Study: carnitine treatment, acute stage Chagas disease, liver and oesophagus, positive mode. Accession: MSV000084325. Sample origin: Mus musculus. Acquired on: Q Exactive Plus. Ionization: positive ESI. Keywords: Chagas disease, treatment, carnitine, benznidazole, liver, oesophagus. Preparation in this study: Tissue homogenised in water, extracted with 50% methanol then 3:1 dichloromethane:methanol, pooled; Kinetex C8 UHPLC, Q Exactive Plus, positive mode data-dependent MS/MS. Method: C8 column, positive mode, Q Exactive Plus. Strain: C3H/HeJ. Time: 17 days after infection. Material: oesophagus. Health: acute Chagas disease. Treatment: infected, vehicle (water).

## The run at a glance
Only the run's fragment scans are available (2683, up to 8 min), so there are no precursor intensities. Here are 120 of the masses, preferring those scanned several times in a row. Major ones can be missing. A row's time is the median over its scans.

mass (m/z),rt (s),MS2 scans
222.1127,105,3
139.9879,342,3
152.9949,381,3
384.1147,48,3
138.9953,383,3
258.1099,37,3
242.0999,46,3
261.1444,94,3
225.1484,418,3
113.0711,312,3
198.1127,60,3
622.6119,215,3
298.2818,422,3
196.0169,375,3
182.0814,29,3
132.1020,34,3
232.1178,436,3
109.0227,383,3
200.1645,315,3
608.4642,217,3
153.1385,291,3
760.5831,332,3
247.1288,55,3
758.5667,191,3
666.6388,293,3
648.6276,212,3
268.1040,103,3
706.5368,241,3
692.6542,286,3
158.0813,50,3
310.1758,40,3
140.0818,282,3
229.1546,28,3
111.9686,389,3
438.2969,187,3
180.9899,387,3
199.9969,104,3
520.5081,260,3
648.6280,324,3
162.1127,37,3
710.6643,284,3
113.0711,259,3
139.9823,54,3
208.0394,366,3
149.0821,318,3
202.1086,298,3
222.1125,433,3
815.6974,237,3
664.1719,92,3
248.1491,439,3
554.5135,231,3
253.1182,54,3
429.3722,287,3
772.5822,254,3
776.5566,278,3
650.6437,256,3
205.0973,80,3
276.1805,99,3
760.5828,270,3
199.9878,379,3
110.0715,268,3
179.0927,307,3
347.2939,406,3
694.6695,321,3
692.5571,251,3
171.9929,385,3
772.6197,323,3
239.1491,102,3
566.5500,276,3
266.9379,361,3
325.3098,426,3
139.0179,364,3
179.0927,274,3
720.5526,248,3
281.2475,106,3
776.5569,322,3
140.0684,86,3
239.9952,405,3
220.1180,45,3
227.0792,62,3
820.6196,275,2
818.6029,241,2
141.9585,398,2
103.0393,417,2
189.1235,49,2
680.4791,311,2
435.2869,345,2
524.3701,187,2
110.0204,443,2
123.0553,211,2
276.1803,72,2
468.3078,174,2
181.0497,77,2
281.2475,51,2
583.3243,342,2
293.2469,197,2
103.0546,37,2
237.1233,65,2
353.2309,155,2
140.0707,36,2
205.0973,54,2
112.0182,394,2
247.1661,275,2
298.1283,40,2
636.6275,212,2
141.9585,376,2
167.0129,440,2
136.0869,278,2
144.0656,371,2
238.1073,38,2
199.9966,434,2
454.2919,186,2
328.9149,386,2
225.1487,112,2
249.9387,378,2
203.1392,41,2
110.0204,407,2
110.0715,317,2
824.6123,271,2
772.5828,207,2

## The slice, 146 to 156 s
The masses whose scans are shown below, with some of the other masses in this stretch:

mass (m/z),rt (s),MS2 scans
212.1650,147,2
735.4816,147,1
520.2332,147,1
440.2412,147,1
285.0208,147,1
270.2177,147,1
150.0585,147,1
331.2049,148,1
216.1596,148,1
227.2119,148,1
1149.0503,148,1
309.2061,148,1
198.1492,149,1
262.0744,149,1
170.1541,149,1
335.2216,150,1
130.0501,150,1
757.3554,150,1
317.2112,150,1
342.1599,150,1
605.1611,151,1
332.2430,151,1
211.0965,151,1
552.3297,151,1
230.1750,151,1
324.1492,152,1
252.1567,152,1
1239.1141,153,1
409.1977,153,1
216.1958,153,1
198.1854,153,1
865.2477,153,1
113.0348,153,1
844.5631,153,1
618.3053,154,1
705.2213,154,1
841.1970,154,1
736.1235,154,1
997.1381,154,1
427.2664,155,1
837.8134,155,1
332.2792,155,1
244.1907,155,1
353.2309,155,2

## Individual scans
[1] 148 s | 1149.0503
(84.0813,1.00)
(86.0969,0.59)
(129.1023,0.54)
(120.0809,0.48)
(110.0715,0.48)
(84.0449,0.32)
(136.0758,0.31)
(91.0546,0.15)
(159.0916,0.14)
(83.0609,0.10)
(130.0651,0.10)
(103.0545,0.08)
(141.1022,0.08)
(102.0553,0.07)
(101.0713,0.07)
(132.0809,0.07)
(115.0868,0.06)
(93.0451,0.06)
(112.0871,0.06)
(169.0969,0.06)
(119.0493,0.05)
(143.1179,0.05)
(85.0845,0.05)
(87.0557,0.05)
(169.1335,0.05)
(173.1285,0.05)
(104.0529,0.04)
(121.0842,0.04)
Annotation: By mass alone: 159.0916 C10H11N2+, 132.0809 C9H10N+, 130.0651 C9H8N+, 120.0809 C8H10N+, 115.0868 C5H11N2O+, 112.0871 C5H10N3+, 110.0715 C5H8N3+, 103.0545 C8H7+, 102.0553 C4H8NO2+, 101.0713 C4H9N2O+, 93.0451 C5H5N2+, 91.0546 C7H7+, 87.0557 C3H7N2O+, 86.0969 C5H12N+, 84.0813 C5H10N+, 84.0449 C4H6NO+, 83.0609 C4H7N2+.

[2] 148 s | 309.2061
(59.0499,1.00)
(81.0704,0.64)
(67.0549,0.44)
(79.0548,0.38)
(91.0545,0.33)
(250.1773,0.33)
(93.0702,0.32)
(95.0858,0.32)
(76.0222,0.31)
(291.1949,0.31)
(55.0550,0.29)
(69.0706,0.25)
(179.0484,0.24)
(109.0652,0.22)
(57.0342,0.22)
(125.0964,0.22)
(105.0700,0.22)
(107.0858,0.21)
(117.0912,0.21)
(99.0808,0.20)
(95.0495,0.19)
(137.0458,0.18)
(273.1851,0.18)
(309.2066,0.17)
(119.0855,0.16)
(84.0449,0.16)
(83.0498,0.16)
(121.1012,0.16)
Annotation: The ion is C18H29O4+.
Assigned peaks: m/z 55.0550 C4H7+; m/z 57.0342 C3H5O+; m/z 59.0499 C3H7O+; m/z 67.0549 C5H7+; m/z 69.0706 C5H9+; m/z 79.0548 C6H7+; m/z 81.0704 C6H9+; m/z 83.0498 C5H7O+; m/z 91.0545 C7H7+; m/z 93.0702 C7H9+; m/z 95.0495 C6H7O+; m/z 95.0858 C7H11+; m/z 99.0808 C6H11O+; m/z 105.0700 C8H9+; m/z 107.0858 C8H11+; m/z 109.0652 C7H9O+; m/z 117.0912 C6H13O2+ (C12H16O2 lost); m/z 119.0855 C9H11+ (C9H18O4 lost); m/z 121.1012 C9H13+ (C9H16O4 lost); m/z 125.0964 C8H13O+ (C10H16O3 lost); m/z 273.1851 C18H25O2+ (2 H2O lost); m/z 291.1949 C18H27O3+ (H2O lost); m/z 309.2066 C18H29O4+ precursor

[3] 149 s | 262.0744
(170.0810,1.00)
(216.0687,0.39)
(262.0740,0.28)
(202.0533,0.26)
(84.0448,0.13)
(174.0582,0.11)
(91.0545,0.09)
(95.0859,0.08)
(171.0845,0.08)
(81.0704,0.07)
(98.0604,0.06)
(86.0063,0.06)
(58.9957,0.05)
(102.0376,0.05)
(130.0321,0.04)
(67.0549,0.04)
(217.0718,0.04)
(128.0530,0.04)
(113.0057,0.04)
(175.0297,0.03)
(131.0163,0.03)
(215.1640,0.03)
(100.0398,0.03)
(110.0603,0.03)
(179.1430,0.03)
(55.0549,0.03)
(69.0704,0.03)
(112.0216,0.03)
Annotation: The ion is C10H16NO5S+.
Assigned peaks: m/z 58.9957 C2H3S+; m/z 81.0704 C6H9+ (C4H7NO5S lost); m/z 84.0448 C4H6NO+ (C6H10O4S lost); m/z 86.0063 C3H4NS+ (C7H12O5 lost); m/z 91.0545 C7H7+ (C3H9NO5S lost); m/z 95.0859 C7H11+ (C3H5NO5S lost); m/z 98.0604 C5H8NO+ (C5H8O4S lost); m/z 102.0376 C4H8NS+ (C6H8O5 lost); m/z 130.0321 C5H8NOS+ (C5H8O4 lost); m/z 170.0810 C8H12NO3+ (C2H4O2S lost); m/z 174.0582 C7H12NO2S+ (C3H4O3 lost); m/z 202.0533 C8H12NO3S+ (C2H4O2 lost); m/z 216.0687 C9H14NO3S+ (CH2O2 lost); m/z 262.0740 C10H16NO5S+ precursor
Chance of each structure for C10H17NO6S [M+H-H2O]+: 0.06 O=C(O)CCCC(NC(CCS)C(=O)O)C(=O)O; 0.04 CSCCC(NC(CCC(=O)O)C(=O)O)C(=O)O; 0.90 none of these

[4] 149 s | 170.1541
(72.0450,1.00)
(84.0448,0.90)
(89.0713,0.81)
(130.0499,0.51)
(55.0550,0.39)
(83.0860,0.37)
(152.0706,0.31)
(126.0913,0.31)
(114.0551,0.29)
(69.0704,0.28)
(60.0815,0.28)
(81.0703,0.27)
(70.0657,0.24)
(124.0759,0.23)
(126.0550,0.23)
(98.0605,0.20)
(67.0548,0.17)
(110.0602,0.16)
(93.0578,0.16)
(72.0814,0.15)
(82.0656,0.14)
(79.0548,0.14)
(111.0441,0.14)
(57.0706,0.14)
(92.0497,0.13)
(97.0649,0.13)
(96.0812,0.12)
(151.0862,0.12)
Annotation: Ion C10H20NO+, likely [M+H]+ of C10H19NO; structure open.
Assigned peaks: m/z 55.0550 C4H7+ (C6H13NO lost); m/z 57.0706 C4H9+ (C6H11NO lost); m/z 60.0815 C3H10N+ (C7H10O lost); m/z 67.0548 C5H7+ (C5H13NO lost); m/z 69.0704 C5H9+ (C5H11NO lost); m/z 70.0657 C4H8N+ (C6H12O lost); m/z 72.0450 C3H6NO+ (C7H14 lost); m/z 72.0814 C4H10N+ (C6H10O lost); m/z 79.0548 C6H7+; m/z 81.0703 C6H9+ (C4H11NO lost); m/z 82.0656 C5H8N+ (C5H12O lost); m/z 83.0860 C6H11+ (C4H9NO lost); m/z 84.0448 C4H6NO+ (C6H14 lost); m/z 96.0812 C6H10N+ (C4H10O lost); m/z 97.0649 C6H9O+ (C4H11N lost); m/z 98.0605 C5H8NO+ (C5H12 lost); m/z 126.0913 C7H12NO+ (C3H8 lost)

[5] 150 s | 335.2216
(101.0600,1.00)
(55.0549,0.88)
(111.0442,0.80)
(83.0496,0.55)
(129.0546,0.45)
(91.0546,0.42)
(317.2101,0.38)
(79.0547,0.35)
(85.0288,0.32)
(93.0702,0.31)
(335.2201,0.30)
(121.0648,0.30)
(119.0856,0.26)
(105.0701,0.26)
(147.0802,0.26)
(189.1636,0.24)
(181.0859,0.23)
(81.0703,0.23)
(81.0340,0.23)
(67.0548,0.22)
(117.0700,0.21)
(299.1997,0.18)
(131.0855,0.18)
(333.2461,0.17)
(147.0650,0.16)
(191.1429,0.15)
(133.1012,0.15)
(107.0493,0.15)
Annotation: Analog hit: a known compound | CCC=CCC(O)C=CC1C(O)CC2OC(=CCCCC(=O)O)CC21 | [M+H]+ | delta -15.9949 | -O. Likely C20H30O4, observed as [M+H]+. The scaffold is a hypothesis.
Assigned peaks: m/z 55.0549 C4H7+; m/z 67.0548 C5H7+; m/z 79.0547 C6H7+; m/z 81.0703 C6H9+; m/z 83.0496 C5H7O+; m/z 91.0546 C7H7+; m/z 93.0702 C7H9+; m/z 101.0600 C5H9O2+; m/z 105.0701 C8H9+; m/z 111.0442 C6H7O2+; m/z 117.0700 C9H9+; m/z 119.0856 C9H11+; m/z 121.0648 C8H9O+; m/z 129.0546 C6H9O3+; m/z 131.0855 C10H11+; m/z 147.0650 C6H11O4+ (C14H20 lost); m/z 147.0802 C10H11O+ (C10H20O3 lost); m/z 181.0859 C10H13O3+ (C10H18O lost); m/z 299.1997 C20H27O2+ (2 H2O lost); m/z 317.2101 C20H29O3+ (H2O lost); m/z 335.2201 C20H31O4+ precursor

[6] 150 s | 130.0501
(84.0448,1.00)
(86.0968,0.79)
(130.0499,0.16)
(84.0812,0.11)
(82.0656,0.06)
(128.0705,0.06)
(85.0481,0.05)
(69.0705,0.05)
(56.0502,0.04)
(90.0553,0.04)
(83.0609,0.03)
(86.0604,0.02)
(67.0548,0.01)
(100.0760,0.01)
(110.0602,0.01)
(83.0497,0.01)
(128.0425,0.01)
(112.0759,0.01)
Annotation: Likely Pyroglutamic acid, O=C1CCC(C(=O)O)N1 or a close isomer (C5H7NO3, [M+H]+). Class: Carboxylic acids and derivatives.
Assigned peaks: m/z 56.0502 C3H6N+ (C2H2O3 lost); m/z 84.0448 C4H6NO+ (CH2O2 lost); m/z 130.0499 C5H8NO3+ precursor
Chance of each structure for C5H7NO3 [M+H]+: 0.38 Pyroglutamic acid, O=C1CCC(C(=O)O)N1; 0.03 4-hydroxy-2,3-dihydro-1H-pyrrole-2-carboxylic acid, O=C(O)C1CC(O)=CN1; 0.59 none of these

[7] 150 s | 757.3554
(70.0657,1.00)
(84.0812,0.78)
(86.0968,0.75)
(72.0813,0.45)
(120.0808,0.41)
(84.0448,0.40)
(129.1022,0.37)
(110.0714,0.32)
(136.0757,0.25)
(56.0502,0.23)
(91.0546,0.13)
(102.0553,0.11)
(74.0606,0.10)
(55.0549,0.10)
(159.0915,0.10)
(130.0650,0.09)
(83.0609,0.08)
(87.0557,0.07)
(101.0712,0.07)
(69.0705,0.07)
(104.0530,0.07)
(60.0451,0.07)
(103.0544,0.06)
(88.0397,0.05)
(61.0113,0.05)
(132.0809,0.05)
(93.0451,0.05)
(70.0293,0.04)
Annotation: By mass alone: 159.0915 C10H11N2+, 130.0650 C9H8N+, 120.0808 C8H10N+, 110.0714 C5H8N3+, 103.0544 C8H7+, 102.0553 C4H8NO2+, 101.0712 C4H9N2O+, 91.0546 C7H7+, 88.0397 C3H6NO2+, 87.0557 C3H7N2O+, 86.0968 C5H12N+, 84.0812 C5H10N+, 84.0448 C4H6NO+, 83.0609 C4H7N2+, 74.0606 C3H8NO+, 72.0813 C4H10N+, 70.0657 C4H8N+, 69.0705 C5H9+, 60.0451 C2H6NO+, 56.0502 C3H6N+, 55.0549 C4H7+.

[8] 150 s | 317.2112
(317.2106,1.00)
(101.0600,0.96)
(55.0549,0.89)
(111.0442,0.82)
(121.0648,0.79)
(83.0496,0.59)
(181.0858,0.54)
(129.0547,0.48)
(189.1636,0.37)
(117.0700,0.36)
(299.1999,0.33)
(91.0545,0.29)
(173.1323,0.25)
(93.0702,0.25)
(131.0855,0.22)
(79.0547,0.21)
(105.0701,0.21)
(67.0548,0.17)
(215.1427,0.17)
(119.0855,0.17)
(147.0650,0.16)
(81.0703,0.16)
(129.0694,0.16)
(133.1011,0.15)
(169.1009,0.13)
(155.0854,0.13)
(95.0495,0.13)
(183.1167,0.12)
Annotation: Appears at about the same time as scan 5, and the two masses fit one molecule, C20H30O4, as [M+H]+ there and [M+H-H2O]+ here. The ion is then C20H29O3+.
Assigned peaks: m/z 55.0549 C4H7+; m/z 67.0548 C5H7+; m/z 79.0547 C6H7+; m/z 81.0703 C6H9+; m/z 83.0496 C5H7O+; m/z 91.0545 C7H7+; m/z 93.0702 C7H9+; m/z 95.0495 C6H7O+; m/z 101.0600 C5H9O2+; m/z 105.0701 C8H9+; m/z 111.0442 C6H7O2+; m/z 117.0700 C9H9+; m/z 119.0855 C9H11+ (C11H18O3 lost); m/z 121.0648 C8H9O+ (C12H20O2 lost); m/z 129.0547 C6H9O3+ (C14H20 lost); m/z 129.0694 C10H9+ (C10H20O3 lost); m/z 131.0855 C10H11+ (C10H18O3 lost); m/z 169.1009 C13H13+ (C7H16O3 lost); m/z 181.0858 C10H13O3+ (C10H16 lost); m/z 299.1999 C20H27O2+ (H2O lost); m/z 317.2106 C20H29O3+ precursor

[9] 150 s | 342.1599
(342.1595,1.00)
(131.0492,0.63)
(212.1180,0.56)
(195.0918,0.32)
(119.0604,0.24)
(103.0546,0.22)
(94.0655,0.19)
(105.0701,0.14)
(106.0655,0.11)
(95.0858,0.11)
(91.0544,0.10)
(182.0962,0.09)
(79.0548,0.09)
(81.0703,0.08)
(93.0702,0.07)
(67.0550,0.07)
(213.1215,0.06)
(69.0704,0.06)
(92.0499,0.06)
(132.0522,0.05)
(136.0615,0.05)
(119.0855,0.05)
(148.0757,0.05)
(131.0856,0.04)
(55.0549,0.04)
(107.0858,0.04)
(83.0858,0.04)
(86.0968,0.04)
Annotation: [M+H]+ of C22H19N3O; best candidate, uncertain: N-(N,N'-diphenylcarbamimidoyl)-3-phenylprop-2-enamide, O=C(C=Cc1ccccc1)NC(=Nc1ccccc1)Nc1ccccc1.
Assigned peaks: m/z 55.0549 C4H7+; m/z 67.0550 C5H7+; m/z 69.0704 C5H9+; m/z 79.0548 C6H7+; m/z 81.0703 C6H9+; m/z 83.0858 C6H11+; m/z 91.0544 C7H7+; m/z 92.0499 C6H6N+; m/z 93.0702 C7H9+; m/z 94.0655 C6H8N+; m/z 95.0858 C7H11+; m/z 103.0546 C8H7+; m/z 105.0701 C8H9+; m/z 106.0655 C7H8N+; m/z 107.0858 C8H11+; m/z 119.0604 C7H7N2+; m/z 119.0855 C9H11+; m/z 131.0492 C9H7O+; m/z 131.0856 C10H11+; m/z 148.0757 C9H10NO+ (C13H10N2 lost); m/z 182.0962 C13H12N+ (C9H8N2O lost); m/z 195.0918 C13H11N2+ (C9H9NO lost); m/z 212.1180 C13H14N3+ (C9H6O lost); m/z 342.1595 C22H20N3O+ precursor
Chance of each structure for C22H19N3O [M+H]+: 0.68 N-(N,N'-diphenylcarbamimidoyl)-3-phenylprop-2-enamide, O=C(C=Cc1ccccc1)NC(=Nc1ccccc1)Nc1ccccc1; 0.32 none of these

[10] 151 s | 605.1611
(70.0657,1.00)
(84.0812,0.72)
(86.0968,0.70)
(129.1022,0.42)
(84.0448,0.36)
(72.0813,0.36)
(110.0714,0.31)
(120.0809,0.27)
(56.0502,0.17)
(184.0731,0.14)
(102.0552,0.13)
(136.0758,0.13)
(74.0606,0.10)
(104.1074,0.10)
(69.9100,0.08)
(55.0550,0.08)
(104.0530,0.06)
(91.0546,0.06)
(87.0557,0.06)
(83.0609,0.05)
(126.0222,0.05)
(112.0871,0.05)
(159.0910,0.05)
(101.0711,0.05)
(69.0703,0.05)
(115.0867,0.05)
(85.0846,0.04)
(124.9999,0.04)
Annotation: Formula candidates: C27H29N2O14+, score 0.30. By mass alone: 120.0809 C8H10N+, 112.0871 C5H10N3+, 110.0714 C5H8N3+, 104.1074 C5H14NO+, 102.0552 C4H8NO2+, 101.0711 C4H9N2O+, 91.0546 C7H7+, 87.0557 C3H7N2O+, 86.0968 C5H12N+, 84.0812 C5H10N+, 84.0448 C4H6NO+, 83.0609 C4H7N2+, 74.0606 C3H8NO+, 72.0813 C4H10N+, 70.0657 C4H8N+, 56.0502 C3H6N+, 55.0550 C4H7+.

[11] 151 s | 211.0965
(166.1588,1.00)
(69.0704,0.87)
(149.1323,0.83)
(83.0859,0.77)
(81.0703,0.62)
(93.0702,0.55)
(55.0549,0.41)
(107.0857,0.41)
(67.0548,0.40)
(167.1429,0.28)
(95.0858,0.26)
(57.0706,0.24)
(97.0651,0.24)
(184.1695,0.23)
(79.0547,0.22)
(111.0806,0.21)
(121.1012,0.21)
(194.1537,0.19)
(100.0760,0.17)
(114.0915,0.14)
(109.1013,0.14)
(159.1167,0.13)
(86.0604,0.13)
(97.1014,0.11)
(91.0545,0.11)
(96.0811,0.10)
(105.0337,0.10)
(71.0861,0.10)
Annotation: Best ion formula, uncertain: C11H15O4+.
Assigned peaks: m/z 55.0549 C4H7+ (C7H8O4 lost); m/z 57.0706 C4H9+ (C7H6O4 lost); m/z 67.0548 C5H7+ (C6H8O4 lost); m/z 69.0704 C5H9+ (C6H6O4 lost); m/z 71.0861 C5H11+ (C6H4O4 lost); m/z 79.0547 C6H7+ (C5H8O4 lost); m/z 81.0703 C6H9+ (C5H6O4 lost); m/z 83.0859 C6H11+ (C5H4O4 lost); m/z 91.0545 C7H7+ (C4H8O4 lost); m/z 93.0702 C7H9+ (C4H6O4 lost); m/z 95.0858 C7H11+ (C4H4O4 lost); m/z 97.0651 C6H9O+ (C5H6O3 lost); m/z 97.1014 C7H13+ (C4H2O4 lost); m/z 105.0337 C7H5O+ (C4H10O3 lost); m/z 107.0857 C8H11+ (C3H4O4 lost); m/z 109.1013 C8H13+ (C3H2O4 lost); m/z 111.0806 C7H11O+ (C4H4O3 lost); m/z 121.1012 C9H13+ (C2H2O4 lost)

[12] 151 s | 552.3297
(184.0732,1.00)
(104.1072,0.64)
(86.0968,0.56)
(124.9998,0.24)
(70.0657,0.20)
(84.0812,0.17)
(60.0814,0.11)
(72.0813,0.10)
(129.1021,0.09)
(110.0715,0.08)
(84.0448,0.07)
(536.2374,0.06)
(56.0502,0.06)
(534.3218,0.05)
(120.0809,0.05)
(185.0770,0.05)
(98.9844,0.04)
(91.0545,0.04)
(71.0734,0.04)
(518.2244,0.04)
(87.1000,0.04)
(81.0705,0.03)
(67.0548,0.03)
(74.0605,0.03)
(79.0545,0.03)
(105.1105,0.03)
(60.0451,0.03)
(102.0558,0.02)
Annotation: A weak lead: PC 18:1;O, C26H50NO9P, [M+H]+.
Assigned peaks: m/z 56.0502 C3H6N+; m/z 60.0814 C3H10N+; m/z 70.0657 C4H8N+; m/z 72.0813 C4H10N+; m/z 84.0448 C4H6NO+; m/z 84.0812 C5H10N+; m/z 86.0968 C5H12N+; m/z 98.9844 H4O4P+; m/z 104.1072 C5H14NO+; m/z 120.0809 C8H10N+; m/z 124.9998 C2H6O4P+; m/z 184.0732 C5H15NO4P+; m/z 534.3218 C26H49NO8P+ (H2O lost)

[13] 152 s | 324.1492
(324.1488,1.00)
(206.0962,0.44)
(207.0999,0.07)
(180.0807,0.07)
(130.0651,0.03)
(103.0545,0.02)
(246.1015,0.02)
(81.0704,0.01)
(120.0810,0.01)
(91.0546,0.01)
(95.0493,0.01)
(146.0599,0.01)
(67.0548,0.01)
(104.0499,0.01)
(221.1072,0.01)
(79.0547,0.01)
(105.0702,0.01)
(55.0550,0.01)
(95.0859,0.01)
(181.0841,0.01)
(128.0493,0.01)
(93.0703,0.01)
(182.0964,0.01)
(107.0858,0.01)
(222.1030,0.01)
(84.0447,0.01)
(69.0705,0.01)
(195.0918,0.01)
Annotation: Ion C22H18N3+, likely [M+H]+ of C22H17N3; structure open.
Assigned peaks: m/z 103.0545 C8H7+; m/z 130.0651 C9H8N+ (C13H10N2 lost); m/z 180.0807 C13H10N+ (C9H8N2 lost); m/z 206.0962 C15H12N+ (C7H6N2 lost); m/z 324.1488 C22H18N3+ precursor
Chance of each structure for C22H17N3 [M+H]+: 0.17 C(=Cc1nnc(-c2ccccc2)n1-c1ccccc1)c1ccccc1 (in silico); 0.83 none of these

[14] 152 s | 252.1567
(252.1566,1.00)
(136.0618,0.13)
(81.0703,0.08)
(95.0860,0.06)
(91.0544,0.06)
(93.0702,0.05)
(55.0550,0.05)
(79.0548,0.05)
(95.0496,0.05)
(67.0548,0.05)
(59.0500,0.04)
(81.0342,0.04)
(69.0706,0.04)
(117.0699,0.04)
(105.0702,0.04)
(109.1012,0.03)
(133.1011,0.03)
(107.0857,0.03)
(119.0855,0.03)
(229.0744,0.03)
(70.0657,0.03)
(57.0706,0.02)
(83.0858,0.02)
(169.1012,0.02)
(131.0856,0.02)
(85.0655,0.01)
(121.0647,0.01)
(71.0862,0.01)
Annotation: The ion is C12H23NNaO3+. This ion alone may not settle the call.
Assigned peaks: m/z 55.0550 C4H7+ (C8H16NNaO3 lost); m/z 57.0706 C4H9+ (C8H14NNaO3 lost); m/z 59.0500 C3H7O+ (C9H16NNaO2 lost); m/z 67.0548 C5H7+ (C7H16NNaO3 lost); m/z 69.0706 C5H9+ (C7H14NNaO3 lost); m/z 70.0657 C4H8N+ (C8H15NaO3 lost); m/z 71.0862 C5H11+ (C7H12NNaO3 lost); m/z 79.0548 C6H7+; m/z 81.0342 C5H5O+; m/z 81.0703 C6H9+ (C6H14NNaO3 lost); m/z 83.0858 C6H11+ (C6H12NNaO3 lost); m/z 85.0655 C5H9O+ (C7H14NNaO2 lost); m/z 91.0544 C7H7+; m/z 93.0702 C7H9+; m/z 95.0496 C6H7O+; m/z 95.0860 C7H11+ (C5H12NNaO3 lost); m/z 105.0702 C8H9+; m/z 107.0857 C8H11+; m/z 109.1012 C8H13+ (C4H10NNaO3 lost); m/z 117.0699 C9H9+; m/z 119.0855 C9H11+; m/z 121.0647 C8H9O+; m/z 131.0856 C10H11+; m/z 133.1011 C10H13+; m/z 252.1566 C12H23NNaO3+ precursor

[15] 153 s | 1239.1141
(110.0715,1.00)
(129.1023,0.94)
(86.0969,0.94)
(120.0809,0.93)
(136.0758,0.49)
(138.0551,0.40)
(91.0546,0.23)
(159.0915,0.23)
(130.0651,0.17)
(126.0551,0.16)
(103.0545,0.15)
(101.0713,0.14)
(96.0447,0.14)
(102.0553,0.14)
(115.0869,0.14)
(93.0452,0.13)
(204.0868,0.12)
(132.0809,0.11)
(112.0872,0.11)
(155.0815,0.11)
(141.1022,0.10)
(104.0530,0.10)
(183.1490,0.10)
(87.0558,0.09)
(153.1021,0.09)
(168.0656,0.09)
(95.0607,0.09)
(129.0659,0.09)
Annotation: By mass alone: 159.0915 C10H11N2+, 132.0809 C9H10N+, 130.0651 C9H8N+, 129.0659 C5H9N2O2+, 120.0809 C8H10N+, 115.0869 C5H11N2O+, 112.0872 C5H10N3+, 110.0715 C5H8N3+, 103.0545 C8H7+, 102.0553 C4H8NO2+, 101.0713 C4H9N2O+, 96.0447 C5H6NO+, 95.0607 C5H7N2+, 93.0452 C5H5N2+, 91.0546 C7H7+, 87.0558 C3H7N2O+, 86.0969 C5H12N+.

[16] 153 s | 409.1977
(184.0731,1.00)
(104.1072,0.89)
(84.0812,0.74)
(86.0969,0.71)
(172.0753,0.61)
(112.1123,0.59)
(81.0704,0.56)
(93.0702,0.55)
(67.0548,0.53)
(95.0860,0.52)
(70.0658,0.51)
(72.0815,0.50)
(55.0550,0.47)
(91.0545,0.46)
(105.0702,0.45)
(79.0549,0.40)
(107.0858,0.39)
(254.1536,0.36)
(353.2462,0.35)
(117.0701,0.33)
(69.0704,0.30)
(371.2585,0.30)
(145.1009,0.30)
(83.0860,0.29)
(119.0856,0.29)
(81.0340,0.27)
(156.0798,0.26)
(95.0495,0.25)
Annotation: By mass alone: 145.1009 C11H13+, 119.0856 C9H11+, 117.0701 C9H9+, 112.1123 C7H14N+, 107.0858 C8H11+, 105.0702 C8H9+, 104.1072 C5H14NO+, 95.0860 C7H11+, 95.0495 C6H7O+, 93.0702 C7H9+, 91.0545 C7H7+, 86.0969 C5H12N+, 84.0812 C5H10N+, 83.0860 C6H11+, 81.0704 C6H9+, 81.0340 C5H5O+, 79.0549 C6H7+, 72.0815 C4H10N+, 70.0658 C4H8N+, 69.0704 C5H9+, 67.0548 C5H7+, 55.0550 C4H7+.

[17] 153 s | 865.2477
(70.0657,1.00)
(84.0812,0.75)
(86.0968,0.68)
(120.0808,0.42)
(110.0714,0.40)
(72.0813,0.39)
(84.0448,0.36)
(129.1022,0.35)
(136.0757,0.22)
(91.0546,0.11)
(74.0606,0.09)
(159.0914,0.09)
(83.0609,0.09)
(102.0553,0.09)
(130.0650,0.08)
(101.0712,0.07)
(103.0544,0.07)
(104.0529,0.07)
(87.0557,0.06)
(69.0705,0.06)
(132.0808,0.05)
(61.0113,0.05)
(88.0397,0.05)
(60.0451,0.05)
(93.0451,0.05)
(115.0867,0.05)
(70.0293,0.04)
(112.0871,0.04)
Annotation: By mass alone: 159.0914 C10H11N2+, 132.0808 C9H10N+, 130.0650 C9H8N+, 120.0808 C8H10N+, 110.0714 C5H8N3+, 103.0544 C8H7+, 102.0553 C4H8NO2+, 101.0712 C4H9N2O+, 91.0546 C7H7+, 88.0397 C3H6NO2+, 87.0557 C3H7N2O+, 86.0968 C5H12N+, 84.0812 C5H10N+, 84.0448 C4H6NO+, 83.0609 C4H7N2+, 74.0606 C3H8NO+, 72.0813 C4H10N+, 70.0657 C4H8N+, 69.0705 C5H9+.

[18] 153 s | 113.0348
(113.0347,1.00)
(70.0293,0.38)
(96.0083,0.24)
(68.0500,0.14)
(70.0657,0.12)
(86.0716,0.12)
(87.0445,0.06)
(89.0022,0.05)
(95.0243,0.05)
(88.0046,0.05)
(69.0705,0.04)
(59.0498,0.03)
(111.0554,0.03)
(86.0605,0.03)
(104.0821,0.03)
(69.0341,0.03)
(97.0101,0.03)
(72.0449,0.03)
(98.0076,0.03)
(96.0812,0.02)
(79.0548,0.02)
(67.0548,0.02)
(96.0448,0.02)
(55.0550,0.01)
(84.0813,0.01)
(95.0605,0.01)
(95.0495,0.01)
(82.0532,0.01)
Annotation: [M+H]+ of C4H4N2O2; best candidate, uncertain: Uracil, O=c1cc[nH]c(=O)[nH]1.
Assigned peaks: m/z 70.0293 C3H4NO+ (HNCO lost); m/z 95.0243 C4H3N2O+ (H2O lost); m/z 96.0083 C4H2NO2+ (NH3 lost); m/z 113.0347 C4H5N2O2+ precursor
Chance of each structure for C4H4N2O2 [M+H]+: 0.55 Uracil, O=c1cc[nH]c(=O)[nH]1; 0.45 none of these

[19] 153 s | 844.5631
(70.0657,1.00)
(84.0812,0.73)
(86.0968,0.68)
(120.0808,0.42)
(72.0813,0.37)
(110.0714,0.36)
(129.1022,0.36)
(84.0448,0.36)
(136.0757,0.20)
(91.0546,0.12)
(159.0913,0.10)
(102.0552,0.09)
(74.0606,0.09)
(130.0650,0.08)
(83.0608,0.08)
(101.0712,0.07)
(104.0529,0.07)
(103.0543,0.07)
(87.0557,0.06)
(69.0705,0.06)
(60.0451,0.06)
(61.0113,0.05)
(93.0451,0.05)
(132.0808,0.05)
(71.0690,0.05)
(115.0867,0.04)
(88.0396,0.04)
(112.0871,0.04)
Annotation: By mass alone: 159.0913 C10H11N2+, 130.0650 C9H8N+, 120.0808 C8H10N+, 110.0714 C5H8N3+, 103.0543 C8H7+, 102.0552 C4H8NO2+, 101.0712 C4H9N2O+, 91.0546 C7H7+, 87.0557 C3H7N2O+, 86.0968 C5H12N+, 84.0812 C5H10N+, 84.0448 C4H6NO+, 83.0608 C4H7N2+, 74.0606 C3H8NO+, 72.0813 C4H10N+, 70.0657 C4H8N+, 69.0705 C5H9+, 60.0451 C2H6NO+.

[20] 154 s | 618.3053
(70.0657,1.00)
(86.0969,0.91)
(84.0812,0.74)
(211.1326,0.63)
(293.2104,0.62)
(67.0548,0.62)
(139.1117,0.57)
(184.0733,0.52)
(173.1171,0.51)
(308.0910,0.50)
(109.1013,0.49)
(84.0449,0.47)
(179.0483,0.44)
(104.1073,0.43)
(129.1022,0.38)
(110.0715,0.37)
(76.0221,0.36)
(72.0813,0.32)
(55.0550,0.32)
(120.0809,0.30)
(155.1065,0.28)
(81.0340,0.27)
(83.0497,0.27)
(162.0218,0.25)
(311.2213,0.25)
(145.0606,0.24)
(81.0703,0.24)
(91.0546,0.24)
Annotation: By mass alone: 145.0606 C5H9N2O3+, 120.0809 C8H10N+, 110.0715 C5H8N3+, 109.1013 C8H13+, 104.1073 C5H14NO+, 91.0546 C7H7+, 86.0969 C5H12N+, 84.0812 C5H10N+, 84.0449 C4H6NO+, 83.0497 C5H7O+, 81.0703 C6H9+, 81.0340 C5H5O+, 72.0813 C4H10N+, 70.0657 C4H8N+, 67.0548 C5H7+, 55.0550 C4H7+.

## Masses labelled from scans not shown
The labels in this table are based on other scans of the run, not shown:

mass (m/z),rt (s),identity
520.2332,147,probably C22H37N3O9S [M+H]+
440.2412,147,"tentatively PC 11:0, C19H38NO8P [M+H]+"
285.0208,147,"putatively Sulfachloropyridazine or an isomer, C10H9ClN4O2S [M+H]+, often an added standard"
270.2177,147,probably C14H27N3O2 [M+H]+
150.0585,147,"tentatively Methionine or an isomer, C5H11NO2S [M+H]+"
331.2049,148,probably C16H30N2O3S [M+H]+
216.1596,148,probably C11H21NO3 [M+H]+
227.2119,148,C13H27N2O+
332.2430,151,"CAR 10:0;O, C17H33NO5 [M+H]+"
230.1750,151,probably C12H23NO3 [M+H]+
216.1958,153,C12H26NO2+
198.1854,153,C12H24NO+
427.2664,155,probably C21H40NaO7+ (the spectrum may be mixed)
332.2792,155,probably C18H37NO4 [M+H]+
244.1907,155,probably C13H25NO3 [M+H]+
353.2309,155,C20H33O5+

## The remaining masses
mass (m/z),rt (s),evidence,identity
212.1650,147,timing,probably [M+H-H2O]+ of the molecule that gives 230.1750 (C12H23NO3)
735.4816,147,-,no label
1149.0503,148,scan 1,no label
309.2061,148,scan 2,C18H29O4+
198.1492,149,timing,probably [M+H-H2O]+ of the molecule that gives 216.1596 (C11H21NO3)
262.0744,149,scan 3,C10H16NO5S+
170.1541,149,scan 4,probably C10H19NO [M+H]+
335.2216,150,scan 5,probably C20H30O4 [M+H]+
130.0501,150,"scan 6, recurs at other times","likely Pyroglutamic acid or an isomer, C5H7NO3 [M+H]+ (perhaps background, or a peak's tail)"
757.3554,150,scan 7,no label
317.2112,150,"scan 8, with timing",probably [M+H-H2O]+ of the molecule that gives 335.2216 (C20H30O4)
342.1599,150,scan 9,"tentatively N-(N,N'-diphenylcarbamimidoyl)-3-phenylprop-2-enamide, C22H19N3O [M+H]+"
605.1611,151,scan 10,no label
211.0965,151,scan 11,tentatively C11H15O4+
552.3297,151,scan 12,"tentatively PC 18:1;O, C26H50NO9P [M+H]+"
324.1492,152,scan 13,probably C22H17N3 [M+H]+
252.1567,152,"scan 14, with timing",probably [M+Na]+ of the molecule that gives 230.1750 (C12H23NO3)
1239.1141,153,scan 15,no label
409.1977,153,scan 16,no label
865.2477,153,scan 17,no label
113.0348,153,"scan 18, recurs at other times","tentatively Uracil, C4H4N2O2 [M+H]+ (perhaps background, or a peak's tail)"
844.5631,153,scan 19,no label
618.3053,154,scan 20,no label
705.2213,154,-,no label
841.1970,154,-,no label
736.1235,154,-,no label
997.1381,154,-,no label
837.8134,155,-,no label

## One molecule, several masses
- At 148 s, 2 masses probably come from one molecule, C11H21NO3: 216.1596 [M+H]+ and 198.1492 [M+H-H2O]+.
- At 150 s, 2 masses probably come from one molecule, C20H30O4: 335.2216 [M+H]+ and 317.2112 [M+H-H2O]+.
- At 151 s, 3 masses probably come from one molecule, C12H23NO3: 230.1750 [M+H]+, 252.1567 [M+Na]+ and 212.1650 [M+H-H2O]+.